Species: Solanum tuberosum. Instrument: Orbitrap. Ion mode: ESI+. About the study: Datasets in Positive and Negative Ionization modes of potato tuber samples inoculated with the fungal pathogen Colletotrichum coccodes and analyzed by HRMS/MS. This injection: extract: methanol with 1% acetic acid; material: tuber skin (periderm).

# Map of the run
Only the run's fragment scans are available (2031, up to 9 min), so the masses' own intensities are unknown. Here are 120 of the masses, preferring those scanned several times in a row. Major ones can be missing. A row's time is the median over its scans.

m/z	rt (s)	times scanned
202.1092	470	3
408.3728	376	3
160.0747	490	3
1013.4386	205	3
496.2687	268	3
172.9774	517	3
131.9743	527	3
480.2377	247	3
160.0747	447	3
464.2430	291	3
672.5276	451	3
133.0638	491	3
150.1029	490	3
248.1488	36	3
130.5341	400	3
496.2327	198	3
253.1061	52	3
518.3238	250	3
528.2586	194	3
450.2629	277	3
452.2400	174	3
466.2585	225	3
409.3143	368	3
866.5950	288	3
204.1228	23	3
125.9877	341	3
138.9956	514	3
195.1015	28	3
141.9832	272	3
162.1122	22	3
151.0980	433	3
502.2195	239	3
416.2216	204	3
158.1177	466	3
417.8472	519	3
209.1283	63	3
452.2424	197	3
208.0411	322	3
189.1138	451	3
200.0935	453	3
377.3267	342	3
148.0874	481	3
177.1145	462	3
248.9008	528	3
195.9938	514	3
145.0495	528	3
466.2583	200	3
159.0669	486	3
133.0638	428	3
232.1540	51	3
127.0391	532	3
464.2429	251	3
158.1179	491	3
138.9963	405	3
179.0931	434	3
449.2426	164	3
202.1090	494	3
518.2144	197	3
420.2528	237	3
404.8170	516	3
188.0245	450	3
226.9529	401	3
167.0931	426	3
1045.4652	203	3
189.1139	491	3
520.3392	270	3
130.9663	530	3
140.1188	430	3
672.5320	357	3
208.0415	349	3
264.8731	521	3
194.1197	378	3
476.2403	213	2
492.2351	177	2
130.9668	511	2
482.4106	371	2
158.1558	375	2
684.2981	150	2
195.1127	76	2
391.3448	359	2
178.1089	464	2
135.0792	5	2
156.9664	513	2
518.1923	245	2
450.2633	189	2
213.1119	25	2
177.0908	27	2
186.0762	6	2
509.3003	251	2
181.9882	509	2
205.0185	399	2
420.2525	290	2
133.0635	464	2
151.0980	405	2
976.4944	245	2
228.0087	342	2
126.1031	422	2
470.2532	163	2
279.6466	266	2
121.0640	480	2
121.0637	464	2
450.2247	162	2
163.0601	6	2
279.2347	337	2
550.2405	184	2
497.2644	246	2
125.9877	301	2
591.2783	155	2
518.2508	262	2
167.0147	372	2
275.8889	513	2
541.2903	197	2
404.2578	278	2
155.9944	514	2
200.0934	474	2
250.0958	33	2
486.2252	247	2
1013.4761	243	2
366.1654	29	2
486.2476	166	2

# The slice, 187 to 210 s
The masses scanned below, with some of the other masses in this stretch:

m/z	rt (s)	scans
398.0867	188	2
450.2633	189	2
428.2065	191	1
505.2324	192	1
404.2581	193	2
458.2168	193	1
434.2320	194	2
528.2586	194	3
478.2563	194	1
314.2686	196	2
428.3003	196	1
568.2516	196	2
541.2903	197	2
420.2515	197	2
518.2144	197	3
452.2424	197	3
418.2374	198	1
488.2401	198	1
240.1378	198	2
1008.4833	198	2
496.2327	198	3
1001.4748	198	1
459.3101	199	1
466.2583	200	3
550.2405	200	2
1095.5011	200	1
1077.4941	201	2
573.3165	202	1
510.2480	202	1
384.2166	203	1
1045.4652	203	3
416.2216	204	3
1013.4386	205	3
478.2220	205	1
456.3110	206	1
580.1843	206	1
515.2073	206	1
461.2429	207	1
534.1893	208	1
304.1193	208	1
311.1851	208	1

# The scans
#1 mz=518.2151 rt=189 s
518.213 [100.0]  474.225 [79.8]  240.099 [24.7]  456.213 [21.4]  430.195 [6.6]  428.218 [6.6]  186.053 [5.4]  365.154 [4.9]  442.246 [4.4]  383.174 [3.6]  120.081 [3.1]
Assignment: [M+Na]+, C28H33NO7, CC1CC=CC2C3OC3(C)C(C)C3C(Cc4ccccc4)N=C(O)C23OC(=O)OC=CC(C)(O)C1=O, Cytochalasine [level 2].
Assigned peaks:
518.213 C28H33NNaO7+ (precursor)
474.225 C27H33NNaO5+ (CO2 lost)
365.154 C26H21O2+

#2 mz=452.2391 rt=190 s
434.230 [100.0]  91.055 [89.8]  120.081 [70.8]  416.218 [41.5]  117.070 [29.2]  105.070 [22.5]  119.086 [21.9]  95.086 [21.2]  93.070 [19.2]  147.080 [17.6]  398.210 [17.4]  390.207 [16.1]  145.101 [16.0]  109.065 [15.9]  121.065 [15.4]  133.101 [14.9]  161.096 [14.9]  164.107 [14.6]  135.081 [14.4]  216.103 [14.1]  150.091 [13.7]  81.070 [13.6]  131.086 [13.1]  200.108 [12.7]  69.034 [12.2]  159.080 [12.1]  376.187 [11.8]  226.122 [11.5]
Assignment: The ion is best explained as C22H34N3O7+.
Assigned peaks:
434.230 C22H32N3O6+ (H2O lost)
416.218 C22H30N3O5+ (2 H2O lost)
398.210 C22H28N3O4+ (3 H2O lost)
376.187 C19H26N3O5+ (C3H8O2 lost)
226.122 C15H16NO+
216.103 C13H14NO2+
200.108 C13H14NO+
164.107 C10H14NO+
161.096 C11H13O+
159.080 C11H11O+
150.091 C9H12NO+
147.080 C10H11O+
145.101 C11H13+
135.081 C9H11O+
133.101 C10H13+
131.086 C10H11+
121.065 C8H9O+
120.081 C8H10N+
119.086 C9H11+
117.070 C9H9+
109.065 C7H9O+
105.070 C8H9+
95.086 C7H11+
93.070 C7H9+
91.055 C7H7+
81.070 C6H9+
69.034 C4H5O+

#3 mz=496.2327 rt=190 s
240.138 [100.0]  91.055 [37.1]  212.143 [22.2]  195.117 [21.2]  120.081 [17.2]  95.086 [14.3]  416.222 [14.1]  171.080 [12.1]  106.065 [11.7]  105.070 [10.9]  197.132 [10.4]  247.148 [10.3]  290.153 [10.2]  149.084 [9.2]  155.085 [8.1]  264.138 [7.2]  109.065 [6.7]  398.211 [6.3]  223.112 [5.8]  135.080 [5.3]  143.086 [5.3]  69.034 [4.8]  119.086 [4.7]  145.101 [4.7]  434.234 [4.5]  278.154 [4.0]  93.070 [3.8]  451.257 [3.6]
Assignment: Comes out with scan 1, and together they fit one molecule, C28H33NO7, as [M+Na]+ there and [M+H]+ here. That would make the ion C28H34NO7+.
Assigned peaks:
434.234 C27H32NO4+ (CH2O3 lost)
416.222 C27H30NO3+ (CH4O4 lost)
398.211 C27H28NO2+
290.153 C17H22O4+•
264.138 C18H18NO+
247.148 C19H19+
240.138 C16H18NO+
223.112 C16H15O+
212.143 C15H18N+
197.132 C15H17+
195.117 C15H15+
171.080 C12H11O+
155.085 C12H11+
145.101 C11H13+
143.086 C11H11+
135.080 C9H11O+
120.081 C8H10N+
119.086 C9H11+
109.065 C7H9O+
106.065 C7H8N+
105.070 C8H9+
95.086 C7H11+
91.055 C7H7+
69.034 C4H5O+

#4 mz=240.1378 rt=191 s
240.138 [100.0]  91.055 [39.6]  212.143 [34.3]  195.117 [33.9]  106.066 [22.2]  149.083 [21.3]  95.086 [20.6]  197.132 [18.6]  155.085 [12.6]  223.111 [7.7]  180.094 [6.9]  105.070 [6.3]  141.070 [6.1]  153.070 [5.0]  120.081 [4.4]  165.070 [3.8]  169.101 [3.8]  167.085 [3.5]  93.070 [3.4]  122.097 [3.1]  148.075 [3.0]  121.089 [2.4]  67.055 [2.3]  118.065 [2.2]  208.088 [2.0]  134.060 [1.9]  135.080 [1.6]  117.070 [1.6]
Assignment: Best ion formula, uncertain: C16H18NO+. (p = 0.78).
Assigned peaks:
240.138 C16H18NO+ (precursor)
212.143 C15H18N+ (CO lost)
197.132 C15H17+ (HNCO lost)
195.117 C15H15+ (CH3NO lost)
180.094 C14H12+•
169.101 C13H13+ (C3H5NO lost)
167.085 C13H11+ (C3H7NO lost)
165.070 C13H9+ (C3H9NO lost)
155.085 C12H11+ (C4H7NO lost)
153.070 C12H9+ (C4H9NO lost)
149.083 C9H11NO+•
148.075 C9H10NO+ (C7H8 lost)
141.070 C11H9+ (C5H9NO lost)
135.080 C9H11O+
134.060 C8H8NO+
122.097 C8H12N+
120.081 C8H10N+
118.065 C8H8N+
106.066 C7H8N+
105.070 C8H9+
95.086 C7H11+
93.070 C7H9+
91.055 C7H7+
67.055 C5H7+

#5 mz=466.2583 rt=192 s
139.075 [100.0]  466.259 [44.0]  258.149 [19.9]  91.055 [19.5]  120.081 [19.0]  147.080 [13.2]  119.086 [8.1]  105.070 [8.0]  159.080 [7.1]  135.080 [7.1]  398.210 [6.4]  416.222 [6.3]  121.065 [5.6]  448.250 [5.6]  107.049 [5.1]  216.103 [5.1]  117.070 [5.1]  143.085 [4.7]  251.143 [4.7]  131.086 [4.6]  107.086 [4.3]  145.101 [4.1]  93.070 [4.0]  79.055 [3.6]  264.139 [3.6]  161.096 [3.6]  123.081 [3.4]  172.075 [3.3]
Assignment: Ion formula C28H36NO5+; adduct and structure open. (p = 0.95).
Assigned peaks:
466.259 C28H36NO5+ (precursor)
448.250 C28H34NO4+ (H2O lost)
416.222 C27H30NO3+
258.149 C16H20NO2+
251.143 C18H19O+
216.103 C13H14NO2+
159.080 C11H11O+
147.080 C10H11O+
145.101 C11H13+
143.085 C11H11+
139.075 C8H11O2+
135.080 C9H11O+
131.086 C10H11+
121.065 C8H9O+
120.081 C8H10N+
119.086 C9H11+
117.070 C9H9+
107.086 C8H11+
107.049 C7H7O+
105.070 C8H9+
91.055 C7H7+

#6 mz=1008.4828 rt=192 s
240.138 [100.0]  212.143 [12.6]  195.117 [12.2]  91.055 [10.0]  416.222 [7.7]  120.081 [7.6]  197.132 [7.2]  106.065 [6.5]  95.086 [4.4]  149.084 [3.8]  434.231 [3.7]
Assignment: Ion formula C56H70N3O14+; adduct and structure open. This ion alone may not settle the call. (p = 0.95).
Assigned peaks:
416.222 C27H30NO3+
240.138 C16H18NO+
212.143 C15H18N+
197.132 C15H17+
195.117 C15H15+
120.081 C8H10N+
106.065 C7H8N+
95.086 C7H11+
91.055 C7H7+

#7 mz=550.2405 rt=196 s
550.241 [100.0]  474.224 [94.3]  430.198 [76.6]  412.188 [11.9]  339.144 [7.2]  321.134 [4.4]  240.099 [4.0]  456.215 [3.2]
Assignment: Likely formula C29H37NO8 ([M+Na]+, ion C29H37NNaO8+). (p = 0.96).
Assigned peaks:
550.241 C29H37NNaO8+ (precursor)
474.224 C27H33NNaO5+ (C2H4O3 lost)
430.198 C25H29NNaO4+
412.188 C25H27NNaO3+
321.134 C17H21O6+
240.099 C13H15NNaO2+
Chance of each structure for C29H37NO8 [M+Na]+:
COC(=O)OC12C(=O)NC(Cc3ccccc3)C1C(C)C1(C)OC1C2C=CCC(C)C(=O)C(C)(O)CC=O: 41%
Cytochalasin Z19, C=C1C(C)C2C(Cc3ccccc3)NC(=O)C2(OC(=O)OC)C(C=CCC(C)C(=O)C(C)(O)CC=O)C1O: 9%
something else: 50%

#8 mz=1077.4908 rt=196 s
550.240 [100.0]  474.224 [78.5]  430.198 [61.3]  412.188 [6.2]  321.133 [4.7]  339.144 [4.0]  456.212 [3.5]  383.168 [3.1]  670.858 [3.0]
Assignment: Comes out with scan 7, and together they fit one molecule, C29H37NO8, as [M+Na]+ there and [2M+Na]+ here. So this ion is probably C58H74N2NaO16+.
Assigned peaks:
412.188 C25H27NNaO3+
321.133 C17H21O6+

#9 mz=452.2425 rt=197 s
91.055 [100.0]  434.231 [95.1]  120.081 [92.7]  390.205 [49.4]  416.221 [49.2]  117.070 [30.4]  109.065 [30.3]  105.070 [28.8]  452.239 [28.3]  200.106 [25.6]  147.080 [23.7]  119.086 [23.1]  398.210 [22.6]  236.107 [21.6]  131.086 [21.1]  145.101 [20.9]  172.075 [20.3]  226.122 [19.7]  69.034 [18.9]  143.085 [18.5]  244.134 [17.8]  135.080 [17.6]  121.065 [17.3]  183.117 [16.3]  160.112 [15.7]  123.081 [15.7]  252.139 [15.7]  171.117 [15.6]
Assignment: Ion formula C27H34NO5+; adduct and structure open. (p = 1.00).
Assigned peaks:
452.239 C27H34NO5+ (precursor)
416.221 C27H30NO3+ (2 H2O lost)
398.210 C24H30O5+•
252.139 C17H18NO+
244.134 C15H18NO2+
236.107 C16H14NO+
183.117 C14H15+
172.075 C11H10NO+
171.117 C13H15+
160.112 C11H14N+
147.080 C10H11O+
145.101 C11H13+
143.085 C11H11+
135.080 C9H11O+
131.086 C10H11+
123.081 C8H11O+
121.065 C8H9O+
120.081 C8H10N+
119.086 C9H11+
117.070 C9H9+
109.065 C7H9O+
105.070 C8H9+
91.055 C7H7+
69.034 C4H5O+

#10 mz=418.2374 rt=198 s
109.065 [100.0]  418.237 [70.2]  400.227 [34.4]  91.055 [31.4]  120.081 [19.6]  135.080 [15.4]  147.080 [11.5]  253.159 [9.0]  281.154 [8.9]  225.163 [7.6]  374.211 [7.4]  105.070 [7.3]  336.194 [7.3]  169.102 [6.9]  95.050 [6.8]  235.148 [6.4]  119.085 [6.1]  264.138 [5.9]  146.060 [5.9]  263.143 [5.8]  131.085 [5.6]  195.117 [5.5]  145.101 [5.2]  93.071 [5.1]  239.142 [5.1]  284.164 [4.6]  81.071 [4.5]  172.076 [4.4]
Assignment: Best ion formula, uncertain: C27H32NO3+. (p = 0.76).
Assigned peaks:
418.237 C27H32NO3+ (precursor)
400.227 C27H30NO2+ (H2O lost)
374.211 C25H28NO2+ (C2H4O lost)
281.154 C19H21O2+
264.138 C18H18NO+
263.143 C19H19O+
253.159 C18H21O+
235.148 C18H19+
195.117 C15H15+
172.076 C11H10NO+
169.102 C13H13+
147.080 C10H11O+
146.060 C9H8NO+
145.101 C11H13+
135.080 C9H11O+
131.085 C10H11+
120.081 C8H10N+
119.085 C9H11+
109.065 C7H9O+
105.070 C8H9+
95.050 C6H7O+
93.071 C7H9+
91.055 C7H7+
81.071 C6H9+

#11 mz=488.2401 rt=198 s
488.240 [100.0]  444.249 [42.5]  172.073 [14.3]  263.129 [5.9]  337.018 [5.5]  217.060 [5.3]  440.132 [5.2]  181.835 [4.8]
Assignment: Ion formula C28H35NNaO5+; adduct and structure open. This ion alone may not settle the call.

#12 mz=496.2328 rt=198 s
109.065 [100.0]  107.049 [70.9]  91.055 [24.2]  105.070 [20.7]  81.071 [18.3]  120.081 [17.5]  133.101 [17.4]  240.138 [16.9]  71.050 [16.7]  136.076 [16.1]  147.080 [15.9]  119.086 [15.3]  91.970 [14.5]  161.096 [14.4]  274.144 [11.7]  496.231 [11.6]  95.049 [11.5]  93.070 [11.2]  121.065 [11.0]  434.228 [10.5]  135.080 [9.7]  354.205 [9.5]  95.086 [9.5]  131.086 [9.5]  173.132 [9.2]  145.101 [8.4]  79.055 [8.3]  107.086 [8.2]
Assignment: Appears at about the same time as scan 1, and the two masses fit one molecule, C28H33NO7, as [M+Na]+ there and [M+H]+ here. So this ion is probably C28H34NO7+.
Assigned peaks:
496.231 C28H34NO7+ (precursor)
274.144 C16H20NO3+
240.138 C16H18NO+
173.132 C13H17+
161.096 C11H13O+
147.080 C10H11O+
145.101 C11H13+
136.076 C8H10NO+
135.080 C9H11O+
133.101 C10H13+
131.086 C10H11+
121.065 C8H9O+
120.081 C8H10N+
119.086 C9H11+
109.065 C7H9O+
107.086 C8H11+
107.049 C7H7O+
105.070 C8H9+
95.086 C7H11+
95.049 C6H7O+
93.070 C7H9+
91.055 C7H7+
81.071 C6H9+
79.055 C6H7+
71.050 C4H7O+

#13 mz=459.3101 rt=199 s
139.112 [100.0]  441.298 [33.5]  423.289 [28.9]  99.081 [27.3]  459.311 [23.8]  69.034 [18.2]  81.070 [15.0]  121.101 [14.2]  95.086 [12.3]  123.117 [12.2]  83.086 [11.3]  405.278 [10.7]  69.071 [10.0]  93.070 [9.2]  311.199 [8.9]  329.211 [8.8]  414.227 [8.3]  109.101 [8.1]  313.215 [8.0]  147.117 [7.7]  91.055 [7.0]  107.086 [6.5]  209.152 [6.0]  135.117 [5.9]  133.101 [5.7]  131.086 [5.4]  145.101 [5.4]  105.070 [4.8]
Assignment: Ion formula C28H43O5+; adduct and structure open. (p = 0.96).
Assigned peaks:
459.311 C28H43O5+ (precursor)
423.289 C28H39O3+ (2 H2O lost)
329.211 C21H29O3+
147.117 C11H15+
145.101 C11H13+
139.112 C9H15O+
135.117 C10H15+
133.101 C10H13+
131.086 C10H11+
123.117 C9H15+
121.101 C9H13+
109.101 C8H13+
107.086 C8H11+
105.070 C8H9+
99.081 C6H11O+
95.086 C7H11+
93.070 C7H9+
91.055 C7H7+
83.086 C6H11+
81.070 C6H9+
69.071 C5H9+
69.034 C4H5O+

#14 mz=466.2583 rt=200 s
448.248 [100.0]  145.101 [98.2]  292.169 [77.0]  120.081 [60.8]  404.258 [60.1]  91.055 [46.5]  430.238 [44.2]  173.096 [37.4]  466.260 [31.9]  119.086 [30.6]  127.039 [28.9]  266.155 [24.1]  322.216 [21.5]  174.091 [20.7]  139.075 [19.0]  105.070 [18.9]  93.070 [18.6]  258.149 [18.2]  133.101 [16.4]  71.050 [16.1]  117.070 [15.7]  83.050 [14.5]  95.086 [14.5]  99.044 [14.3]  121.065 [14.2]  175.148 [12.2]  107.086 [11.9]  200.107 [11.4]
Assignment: Ion formula C28H36NO5+; adduct and structure open. (p = 1.00).
Assigned peaks:
466.260 C28H36NO5+ (precursor)
448.248 C28H34NO4+ (H2O lost)
430.238 C28H32NO3+ (2 H2O lost)
404.258 C27H34NO2+ (CH2O3 lost)
322.216 C22H28NO+
292.169 C17H24O4+•
266.155 C18H20NO+
258.149 C16H20NO2+
200.107 C13H14NO+
175.148 C13H19+
174.091 C11H12NO+
173.096 C12H13O+
145.101 C11H13+
139.075 C8H11O2+
133.101 C10H13+
127.039 C6H7O3+
121.065 C8H9O+
120.081 C8H10N+
119.086 C9H11+
117.070 C9H9+
107.086 C8H11+
105.070 C8H9+
99.044 C5H7O2+
95.086 C7H11+
93.070 C7H9+
91.055 C7H7+
83.050 C5H7O+
71.050 C4H7O+

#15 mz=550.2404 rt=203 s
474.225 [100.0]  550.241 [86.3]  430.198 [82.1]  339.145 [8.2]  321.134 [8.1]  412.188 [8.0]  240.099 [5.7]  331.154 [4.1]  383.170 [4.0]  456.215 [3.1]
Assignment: Likely formula C29H37NO8 ([M+Na]+, ion C29H37NNaO8+). (p = 0.96).
Assigned peaks:
550.241 C29H37NNaO8+ (precursor)
474.225 C27H33NNaO5+ (C2H4O3 lost)
412.188 C25H27NNaO3+
339.145 C17H23O7+
331.154 C19H23O5+
321.134 C17H21O6+
Chance of each structure for C29H37NO8 [M+Na]+:
COC(=O)OC12C(=O)NC(Cc3ccccc3)C1C(C)C1(C)OC1C2C=CCC(C)C(=O)C(C)(O)CC=O: 41%
Cytochalasin Z19, C=C1C(C)C2C(Cc3ccccc3)NC(=O)C2(OC(=O)OC)C(C=CCC(C)C(=O)C(C)(O)CC=O)C1O: 9%
something else: 50%

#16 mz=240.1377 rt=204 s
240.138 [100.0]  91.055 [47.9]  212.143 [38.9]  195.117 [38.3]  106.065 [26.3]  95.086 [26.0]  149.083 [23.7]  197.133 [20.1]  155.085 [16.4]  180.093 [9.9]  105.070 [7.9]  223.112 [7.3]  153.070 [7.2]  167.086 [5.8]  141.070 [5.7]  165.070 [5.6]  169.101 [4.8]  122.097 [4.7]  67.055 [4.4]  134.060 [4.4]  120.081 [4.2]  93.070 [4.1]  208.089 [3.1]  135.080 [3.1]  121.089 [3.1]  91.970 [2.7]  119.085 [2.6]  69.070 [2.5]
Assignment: Best ion formula, uncertain: C16H18NO+. (p = 0.78).
Assigned peaks:
240.138 C16H18NO+ (precursor)
223.112 C16H15O+ (NH3 lost)
212.143 C15H18N+ (CO lost)
197.133 C15H17+ (HNCO lost)
195.117 C15H15+ (CH3NO lost)
180.093 C14H12+•
167.086 C13H11+ (C3H7NO lost)
165.070 C13H9+ (C3H9NO lost)
155.085 C12H11+ (C4H7NO lost)
153.070 C12H9+ (C4H9NO lost)
149.083 C9H11NO+•
141.070 C11H9+ (C5H9NO lost)
135.080 C9H11O+
134.060 C8H8NO+
122.097 C8H12N+
120.081 C8H10N+
119.085 C9H11+
106.065 C7H8N+
105.070 C8H9+
95.086 C7H11+
93.070 C7H9+
91.055 C7H7+
69.070 C5H9+
67.055 C5H7+

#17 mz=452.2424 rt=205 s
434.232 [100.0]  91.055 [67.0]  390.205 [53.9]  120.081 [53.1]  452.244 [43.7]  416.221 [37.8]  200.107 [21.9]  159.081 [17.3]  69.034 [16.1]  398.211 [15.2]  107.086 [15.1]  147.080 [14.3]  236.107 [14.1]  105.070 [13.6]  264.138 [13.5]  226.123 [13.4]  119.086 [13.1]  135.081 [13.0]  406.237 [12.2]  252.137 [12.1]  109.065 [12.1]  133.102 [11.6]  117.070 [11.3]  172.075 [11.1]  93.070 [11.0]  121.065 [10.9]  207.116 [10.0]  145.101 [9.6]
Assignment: Ion formula C27H34NO5+; adduct and structure open. (p = 1.00).
Assigned peaks:
452.244 C27H34NO5+ (precursor)
434.232 C27H32NO4+ (H2O lost)
398.211 C24H30O5+•
264.138 C18H18NO+
252.137 C14H20O4+•
236.107 C16H14NO+
226.123 C15H16NO+
200.107 C13H14NO+
172.075 C11H10NO+
159.081 C11H11O+
147.080 C10H11O+
145.101 C11H13+
135.081 C9H11O+
133.102 C10H13+
121.065 C8H9O+
120.081 C8H10N+
119.086 C9H11+
117.070 C9H9+
109.065 C7H9O+
107.086 C8H11+
105.070 C8H9+
93.070 C7H9+
91.055 C7H7+
69.034 C4H5O+

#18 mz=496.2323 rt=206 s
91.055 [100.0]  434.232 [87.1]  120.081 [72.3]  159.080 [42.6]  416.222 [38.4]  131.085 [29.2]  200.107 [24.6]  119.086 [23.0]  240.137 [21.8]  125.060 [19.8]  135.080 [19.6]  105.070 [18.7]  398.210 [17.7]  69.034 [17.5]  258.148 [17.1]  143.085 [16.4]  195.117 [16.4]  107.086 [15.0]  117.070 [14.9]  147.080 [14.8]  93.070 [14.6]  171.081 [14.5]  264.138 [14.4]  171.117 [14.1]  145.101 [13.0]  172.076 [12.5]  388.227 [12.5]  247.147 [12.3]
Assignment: This mass peaks at the same time as that of scan 1, and the two masses fit one molecule, C28H33NO7, as [M+Na]+ there and [M+H]+ here. C28H33NO7, [M+H]+: Cytochalasine or an isomer (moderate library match). CC1CC=CC2C3OC3(C)C(C)C3C(Cc4ccccc4)N=C(O)C23OC(=O)OC=CC(C)(O)C1=O.
Assigned peaks:
434.232 C27H32NO4+ (CH2O3 lost)
416.222 C27H30NO3+ (CH4O4 lost)
398.210 C24H30O5+•
264.138 C18H18NO+
200.107 C13H14NO+
195.117 C15H15+
172.076 C11H10NO+
171.117 C13H15+
159.080 C11H11O+
147.080 C10H11O+
145.101 C11H13+
143.085 C11H11+
135.080 C9H11O+
131.085 C10H11+
125.060 C7H9O2+
120.081 C8H10N+
119.086 C9H11+
117.070 C9H9+
105.070 C8H9+
93.070 C7H9+
91.055 C7H7+

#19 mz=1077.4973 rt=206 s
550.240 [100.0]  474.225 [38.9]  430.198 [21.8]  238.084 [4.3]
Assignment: Comes out with scan 7, and the two masses fit one molecule, C29H37NO8, as [M+Na]+ there and [2M+Na]+ here. So this ion is probably C58H74N2NaO16+.

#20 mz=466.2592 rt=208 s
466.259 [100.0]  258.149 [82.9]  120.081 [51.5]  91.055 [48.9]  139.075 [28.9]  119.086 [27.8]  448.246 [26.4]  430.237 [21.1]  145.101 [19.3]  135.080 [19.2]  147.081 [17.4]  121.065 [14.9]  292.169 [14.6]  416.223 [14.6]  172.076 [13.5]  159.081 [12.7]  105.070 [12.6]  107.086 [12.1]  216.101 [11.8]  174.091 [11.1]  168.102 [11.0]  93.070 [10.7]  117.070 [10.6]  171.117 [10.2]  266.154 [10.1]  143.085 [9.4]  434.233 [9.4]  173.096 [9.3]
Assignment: Ion formula C28H36NO5+; adduct and structure open. (p = 0.95).
Assigned peaks:
466.259 C28H36NO5+ (precursor)
434.233 C27H32NO4+ (CH4O lost)
416.223 C27H30NO3+
292.169 C17H24O4+•
266.154 C18H20NO+
258.149 C16H20NO2+
174.091 C11H12NO+
173.096 C12H13O+
172.076 C11H10NO+
171.117 C13H15+
168.102 C9H14NO2+
159.081 C11H11O+
147.081 C10H11O+
145.101 C11H13+
143.085 C11H11+
139.075 C8H11O2+
135.080 C9H11O+
121.065 C8H9O+
120.081 C8H10N+
119.086 C9H11+
117.070 C9H9+
107.086 C8H11+
105.070 C8H9+
93.070 C7H9+
91.055 C7H7+

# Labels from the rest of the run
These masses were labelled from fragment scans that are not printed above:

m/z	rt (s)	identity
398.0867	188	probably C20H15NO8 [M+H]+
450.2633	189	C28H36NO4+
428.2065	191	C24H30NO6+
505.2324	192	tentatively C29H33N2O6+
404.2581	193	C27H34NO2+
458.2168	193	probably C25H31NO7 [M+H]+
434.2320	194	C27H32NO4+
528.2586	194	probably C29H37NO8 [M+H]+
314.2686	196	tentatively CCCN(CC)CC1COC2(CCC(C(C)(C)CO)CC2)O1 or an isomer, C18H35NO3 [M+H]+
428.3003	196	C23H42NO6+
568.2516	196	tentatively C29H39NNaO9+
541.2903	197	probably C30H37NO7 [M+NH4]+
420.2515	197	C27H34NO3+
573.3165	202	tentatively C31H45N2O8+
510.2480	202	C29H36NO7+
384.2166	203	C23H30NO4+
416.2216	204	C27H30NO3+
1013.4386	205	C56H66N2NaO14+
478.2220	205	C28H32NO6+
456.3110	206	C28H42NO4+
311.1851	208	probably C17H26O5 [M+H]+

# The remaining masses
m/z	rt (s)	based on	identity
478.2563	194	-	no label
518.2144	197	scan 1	putatively Cytochalasine, C28H33NO7 [M+Na]+
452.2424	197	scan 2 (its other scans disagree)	C22H34N3O7+
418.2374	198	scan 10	tentatively C27H32NO3+
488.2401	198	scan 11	probably C28H35NNaO5+
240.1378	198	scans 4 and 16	tentatively C16H18NO+
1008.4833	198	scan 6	probably C56H70N3O14+
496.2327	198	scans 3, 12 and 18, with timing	probably [M+H]+ of the molecule that gives 518.2144 (putatively Cytochalasine)
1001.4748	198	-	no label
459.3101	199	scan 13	C28H43O5+
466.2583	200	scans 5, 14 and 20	C28H36NO5+
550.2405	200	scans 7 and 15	probably C29H37NO8 [M+Na]+
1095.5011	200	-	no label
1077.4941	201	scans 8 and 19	probably C29H37NO8 [2M+Na]+
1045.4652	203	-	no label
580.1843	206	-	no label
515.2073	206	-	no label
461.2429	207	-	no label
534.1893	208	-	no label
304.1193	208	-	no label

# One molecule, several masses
- At 197 s, 2 masses probably come from one molecule, putatively Cytochalasine (C28H33NO7): 518.2144 [M+Na]+ and 496.2327 [M+H]+.